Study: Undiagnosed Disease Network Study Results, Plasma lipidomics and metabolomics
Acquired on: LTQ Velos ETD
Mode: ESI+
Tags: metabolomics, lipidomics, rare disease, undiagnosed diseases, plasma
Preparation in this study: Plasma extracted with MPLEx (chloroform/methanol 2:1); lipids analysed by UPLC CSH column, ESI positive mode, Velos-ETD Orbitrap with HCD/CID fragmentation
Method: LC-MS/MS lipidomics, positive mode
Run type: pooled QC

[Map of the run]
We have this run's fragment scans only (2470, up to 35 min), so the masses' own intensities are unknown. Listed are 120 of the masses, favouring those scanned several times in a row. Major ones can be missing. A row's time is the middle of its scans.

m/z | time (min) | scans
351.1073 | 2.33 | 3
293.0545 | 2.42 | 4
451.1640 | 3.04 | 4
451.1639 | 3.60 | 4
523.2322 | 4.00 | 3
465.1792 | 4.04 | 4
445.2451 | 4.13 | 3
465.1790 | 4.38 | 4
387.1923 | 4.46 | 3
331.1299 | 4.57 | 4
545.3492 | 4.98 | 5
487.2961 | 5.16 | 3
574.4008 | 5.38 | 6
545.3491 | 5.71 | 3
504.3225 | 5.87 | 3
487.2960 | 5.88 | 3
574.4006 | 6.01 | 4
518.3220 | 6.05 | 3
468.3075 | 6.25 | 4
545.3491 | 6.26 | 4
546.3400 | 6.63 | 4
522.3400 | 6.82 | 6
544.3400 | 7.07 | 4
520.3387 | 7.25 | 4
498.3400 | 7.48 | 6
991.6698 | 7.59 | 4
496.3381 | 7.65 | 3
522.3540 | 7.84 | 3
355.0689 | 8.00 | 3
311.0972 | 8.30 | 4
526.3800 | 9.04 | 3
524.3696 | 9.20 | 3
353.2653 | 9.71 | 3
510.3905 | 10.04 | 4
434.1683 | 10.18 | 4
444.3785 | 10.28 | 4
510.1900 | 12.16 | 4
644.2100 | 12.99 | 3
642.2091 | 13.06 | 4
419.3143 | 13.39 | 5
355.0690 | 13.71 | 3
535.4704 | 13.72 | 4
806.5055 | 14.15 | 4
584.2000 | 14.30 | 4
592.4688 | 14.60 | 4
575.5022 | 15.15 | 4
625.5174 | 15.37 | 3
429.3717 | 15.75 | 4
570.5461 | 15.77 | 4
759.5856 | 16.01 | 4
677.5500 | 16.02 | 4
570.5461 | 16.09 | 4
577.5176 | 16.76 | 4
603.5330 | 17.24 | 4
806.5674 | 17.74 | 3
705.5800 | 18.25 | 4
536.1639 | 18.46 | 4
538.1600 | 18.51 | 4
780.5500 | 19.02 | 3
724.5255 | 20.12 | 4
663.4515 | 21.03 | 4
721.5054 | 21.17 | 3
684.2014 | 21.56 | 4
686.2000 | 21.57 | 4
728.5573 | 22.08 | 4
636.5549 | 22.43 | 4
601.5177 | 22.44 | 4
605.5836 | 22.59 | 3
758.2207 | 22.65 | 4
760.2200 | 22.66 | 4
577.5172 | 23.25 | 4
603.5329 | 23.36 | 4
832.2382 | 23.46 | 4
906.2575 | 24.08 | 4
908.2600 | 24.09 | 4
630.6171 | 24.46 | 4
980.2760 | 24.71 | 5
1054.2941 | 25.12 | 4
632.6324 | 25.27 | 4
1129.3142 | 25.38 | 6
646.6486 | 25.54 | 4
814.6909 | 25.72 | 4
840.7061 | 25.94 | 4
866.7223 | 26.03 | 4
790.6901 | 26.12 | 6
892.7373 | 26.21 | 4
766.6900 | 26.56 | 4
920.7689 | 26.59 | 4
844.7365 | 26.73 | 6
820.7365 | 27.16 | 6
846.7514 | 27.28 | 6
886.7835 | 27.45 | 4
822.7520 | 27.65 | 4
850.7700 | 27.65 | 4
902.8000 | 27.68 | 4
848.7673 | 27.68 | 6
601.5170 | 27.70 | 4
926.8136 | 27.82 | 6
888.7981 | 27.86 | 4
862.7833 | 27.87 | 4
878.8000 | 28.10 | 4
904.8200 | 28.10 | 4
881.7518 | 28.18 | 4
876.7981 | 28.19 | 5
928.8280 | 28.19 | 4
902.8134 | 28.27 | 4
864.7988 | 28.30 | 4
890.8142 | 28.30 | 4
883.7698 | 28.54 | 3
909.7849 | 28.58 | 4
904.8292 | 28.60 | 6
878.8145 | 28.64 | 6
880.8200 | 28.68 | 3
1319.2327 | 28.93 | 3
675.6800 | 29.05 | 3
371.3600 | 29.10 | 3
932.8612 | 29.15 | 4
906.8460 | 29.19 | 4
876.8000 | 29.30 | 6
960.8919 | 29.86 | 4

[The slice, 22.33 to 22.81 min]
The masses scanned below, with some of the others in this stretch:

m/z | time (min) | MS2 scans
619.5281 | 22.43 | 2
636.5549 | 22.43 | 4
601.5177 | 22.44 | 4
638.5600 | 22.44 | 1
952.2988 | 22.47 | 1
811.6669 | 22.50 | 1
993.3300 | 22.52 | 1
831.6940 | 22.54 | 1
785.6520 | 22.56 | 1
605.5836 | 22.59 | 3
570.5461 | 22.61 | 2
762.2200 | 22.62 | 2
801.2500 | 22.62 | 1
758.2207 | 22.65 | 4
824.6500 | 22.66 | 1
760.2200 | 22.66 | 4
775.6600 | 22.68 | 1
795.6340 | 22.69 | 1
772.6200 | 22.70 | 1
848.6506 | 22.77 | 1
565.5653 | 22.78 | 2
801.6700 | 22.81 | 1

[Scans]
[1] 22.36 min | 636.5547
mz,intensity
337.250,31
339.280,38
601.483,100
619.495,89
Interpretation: Composition C39H74NO5+; not identified further. A better scan would help confirm this. Some main peaks are unassigned, so the spectrum may be mixed.

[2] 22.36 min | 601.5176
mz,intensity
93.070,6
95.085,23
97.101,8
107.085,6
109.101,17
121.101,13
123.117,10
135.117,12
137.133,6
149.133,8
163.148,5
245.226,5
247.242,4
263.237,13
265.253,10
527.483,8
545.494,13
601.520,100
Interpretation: Tentative composition C39H69O4+.
Assigned peaks: 93.070: C7H9+ | 95.085: C7H11+ | 97.101: C7H13+ | 107.085: C8H11+ | 109.101: C8H13+ | 121.101: C9H13+ | 123.117: C9H15+ | 135.117: C10H15+ | 137.133: C10H17+ | 149.133: C11H17+ | 163.148: C12H19+ | 245.226: C18H29+ | 247.242: C18H31+ | 263.237: C18H31O+ | 265.253: C18H33O+ | 527.483: C36H63O2+ loss of C3H6O2 | 545.494: C36H65O3+ loss of C3H4O | 601.520: precursor

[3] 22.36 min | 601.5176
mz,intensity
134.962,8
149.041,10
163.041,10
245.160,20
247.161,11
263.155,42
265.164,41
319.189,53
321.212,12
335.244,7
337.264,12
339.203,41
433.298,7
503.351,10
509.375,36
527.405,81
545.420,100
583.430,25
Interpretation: Tentative composition C39H69O4+. A better scan would help confirm this. Some main peaks are unassigned, so the spectrum may be mixed.

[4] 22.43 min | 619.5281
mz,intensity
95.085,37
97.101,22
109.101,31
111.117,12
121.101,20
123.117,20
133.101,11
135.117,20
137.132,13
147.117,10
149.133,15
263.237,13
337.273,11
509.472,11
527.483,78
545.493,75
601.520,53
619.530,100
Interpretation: Tentative composition C39H71O5+.
Assigned peaks: 95.085: C7H11+ | 97.101: C7H13+ | 109.101: C8H13+ | 111.117: C8H15+ | 121.101: C9H13+ | 123.117: C9H15+ | 133.101: C10H13+ | 135.117: C10H15+ | 137.132: C10H17+ | 147.117: C11H15+ | 149.133: C11H17+ | 263.237: C18H31O+ | 337.273: C21H37O3+ | 509.472: C36H61O+ | 527.483: C36H63O2+ loss of C3H8O3 | 545.493: C36H65O3+ loss of C3H6O2 | 601.520: C39H69O4+ loss of H2O | 619.530: precursor

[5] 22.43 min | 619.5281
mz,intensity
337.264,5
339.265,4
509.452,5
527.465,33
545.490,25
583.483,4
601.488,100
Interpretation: Composition C39H71O5+; not identified further. A better scan would help confirm this. Some main peaks are unassigned, so the spectrum may be mixed.

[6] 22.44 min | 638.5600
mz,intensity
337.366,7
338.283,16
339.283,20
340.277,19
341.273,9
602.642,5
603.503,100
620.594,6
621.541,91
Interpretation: Reads as inorganic or metal-containing ion.

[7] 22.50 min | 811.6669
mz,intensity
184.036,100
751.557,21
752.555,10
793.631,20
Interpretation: Tentative composition C47H92N2O6P+. A better scan would help confirm this.

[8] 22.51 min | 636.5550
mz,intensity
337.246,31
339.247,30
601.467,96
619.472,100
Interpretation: Tentative composition C39H74NO5+. A better scan would help confirm this. Some main peaks are unassigned, so the spectrum may be mixed.

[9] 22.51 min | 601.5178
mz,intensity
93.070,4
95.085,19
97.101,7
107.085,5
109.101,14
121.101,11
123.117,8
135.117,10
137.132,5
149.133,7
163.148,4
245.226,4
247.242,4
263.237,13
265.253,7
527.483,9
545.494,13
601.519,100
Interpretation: Tentative composition C39H69O4+.
Assigned peaks: 93.070: C7H9+ | 95.085: C7H11+ | 97.101: C7H13+ | 107.085: C8H11+ | 109.101: C8H13+ | 121.101: C9H13+ | 123.117: C9H15+ | 135.117: C10H15+ | 137.132: C10H17+ | 149.133: C11H17+ | 163.148: C12H19+ | 245.226: C18H29+ | 247.242: C18H31+ | 263.237: C18H31O+ | 265.253: C18H33O+ | 527.483: C36H63O2+ loss of C3H6O2 | 545.494: C36H65O3+ loss of C3H4O | 601.519: precursor

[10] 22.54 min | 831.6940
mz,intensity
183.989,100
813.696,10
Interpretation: Tentative composition C47H96N2O7P+. A better scan would help confirm this.

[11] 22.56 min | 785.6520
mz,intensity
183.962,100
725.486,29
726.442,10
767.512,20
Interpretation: Tentative composition C45H90N2O6P+. A better scan would help confirm this. Some main peaks are unassigned, so the spectrum may be mixed.

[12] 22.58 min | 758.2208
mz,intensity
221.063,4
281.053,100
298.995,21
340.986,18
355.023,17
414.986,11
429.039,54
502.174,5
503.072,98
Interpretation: Reads as siloxane background ion. A better scan would help confirm this.

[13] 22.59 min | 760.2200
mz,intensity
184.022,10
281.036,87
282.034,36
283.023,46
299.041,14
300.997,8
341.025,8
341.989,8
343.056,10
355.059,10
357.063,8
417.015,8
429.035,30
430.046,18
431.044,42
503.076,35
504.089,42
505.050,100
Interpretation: Reads as siloxane background ion. A better scan would help confirm this.

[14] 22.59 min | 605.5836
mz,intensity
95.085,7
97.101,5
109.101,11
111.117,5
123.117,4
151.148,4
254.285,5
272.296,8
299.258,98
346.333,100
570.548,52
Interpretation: Reads as inorganic or metal-containing ion. A better scan would help confirm this.

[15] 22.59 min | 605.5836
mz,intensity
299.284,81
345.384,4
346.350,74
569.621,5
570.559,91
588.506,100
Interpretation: Reads as inorganic or metal-containing ion.

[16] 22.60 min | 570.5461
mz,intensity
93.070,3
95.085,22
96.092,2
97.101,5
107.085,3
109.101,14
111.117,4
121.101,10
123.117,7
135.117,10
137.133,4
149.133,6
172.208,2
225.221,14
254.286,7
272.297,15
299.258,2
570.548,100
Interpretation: By mass alone: 149.133 C11H17+, 137.133 C10H17+, 135.117 C10H15+, 123.117 C9H15+, 121.101 C9H13+, 111.117 C8H15+, 109.101 C8H13+, 107.085 C8H11+, 97.101 C7H13+, 95.085 C7H11+, 93.070 C7H9+.

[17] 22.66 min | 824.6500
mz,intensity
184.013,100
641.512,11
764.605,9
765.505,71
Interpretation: Likely formula C48H90NO7P ([M+H]+, ion C48H91NO7P+). A better scan would help confirm this.

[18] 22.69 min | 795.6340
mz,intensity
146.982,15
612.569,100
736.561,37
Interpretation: Likely formula C44H89N2O6P ([M+Na]+, ion C44H89N2NaO6P+).
Assigned peaks: 146.982: C2H5NaO4P+ | 736.561: C41H80NNaO6P+ loss of C3H9N

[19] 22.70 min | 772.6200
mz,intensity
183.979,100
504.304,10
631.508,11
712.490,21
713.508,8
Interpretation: Probably PC O-36:2, C44H86NO7P, as [M+H]+. A better scan would help confirm this.
Assigned peaks: 631.508: C36H72O6P+ loss of C8H15NO

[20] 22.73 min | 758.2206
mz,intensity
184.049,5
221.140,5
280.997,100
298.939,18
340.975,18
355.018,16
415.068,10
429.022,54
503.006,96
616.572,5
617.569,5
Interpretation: Reads as siloxane background ion. A better scan would help confirm this.

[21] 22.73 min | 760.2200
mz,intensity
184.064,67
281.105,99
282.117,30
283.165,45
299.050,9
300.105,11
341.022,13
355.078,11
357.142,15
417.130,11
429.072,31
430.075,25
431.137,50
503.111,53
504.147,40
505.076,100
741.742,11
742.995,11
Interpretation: Reads as siloxane background ion. A better scan would help confirm this.

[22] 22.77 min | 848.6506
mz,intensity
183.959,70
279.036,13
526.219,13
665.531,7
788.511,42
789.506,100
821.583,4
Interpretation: Tentative composition C50H91NO7P+. A better scan would help confirm this. Some main peaks are unassigned, so the spectrum may be mixed.

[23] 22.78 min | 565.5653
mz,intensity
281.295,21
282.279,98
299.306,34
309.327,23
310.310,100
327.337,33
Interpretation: [M+H]+ of C36H72N2O2; probably N-[2-(hexadecanoylamino)ethyl]octadecanamide, CCCCCCCCCCCCCCCCCC(=O)NCCNC(=O)CCCCCCCCCCCCCCC or a near isomer.
Assigned peaks: 281.295: C18H37N2+ | 282.279: C18H36NO+ | 299.306: C18H39N2O+ | 309.327: C20H41N2+ | 310.310: C20H40NO+ | 327.337: C20H43N2O+

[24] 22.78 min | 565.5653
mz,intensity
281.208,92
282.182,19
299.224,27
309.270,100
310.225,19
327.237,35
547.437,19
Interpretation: Composition C36H73N2O2+; not identified further. A better scan would help confirm this. Some main peaks are unassigned, so the spectrum may be mixed.

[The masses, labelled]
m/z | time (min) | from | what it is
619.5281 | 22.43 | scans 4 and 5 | tentatively C39H71O5+
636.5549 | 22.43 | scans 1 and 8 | probably C39H74NO5+ (the spectrum may be mixed)
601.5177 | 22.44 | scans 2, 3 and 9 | tentatively C39H69O4+
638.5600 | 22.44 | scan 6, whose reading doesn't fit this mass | unassigned
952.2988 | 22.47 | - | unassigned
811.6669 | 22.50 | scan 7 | tentatively C47H92N2O6P+
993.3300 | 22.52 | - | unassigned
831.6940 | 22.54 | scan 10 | tentatively C47H96N2O7P+
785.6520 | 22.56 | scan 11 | tentatively C45H90N2O6P+ (the spectrum may be mixed)
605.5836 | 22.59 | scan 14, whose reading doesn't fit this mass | unassigned
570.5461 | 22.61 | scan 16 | unassigned
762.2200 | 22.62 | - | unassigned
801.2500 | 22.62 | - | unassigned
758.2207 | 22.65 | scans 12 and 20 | probably a siloxane background ion
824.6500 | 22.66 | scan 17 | probably C48H90NO7P [M+H]+
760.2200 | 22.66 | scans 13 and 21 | probably a siloxane background ion
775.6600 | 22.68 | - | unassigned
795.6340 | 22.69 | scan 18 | probably C44H89N2O6P [M+Na]+
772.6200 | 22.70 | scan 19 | likely PC O-36:2, C44H86NO7P [M+H]+
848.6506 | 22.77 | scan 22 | tentatively C50H91NO7P+ (the spectrum may be mixed)
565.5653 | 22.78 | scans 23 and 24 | likely N-[2-(hexadecanoylamino)ethyl]octadecanamide or an isomer, C36H72N2O2 [M+H]+, usually a lab contaminant
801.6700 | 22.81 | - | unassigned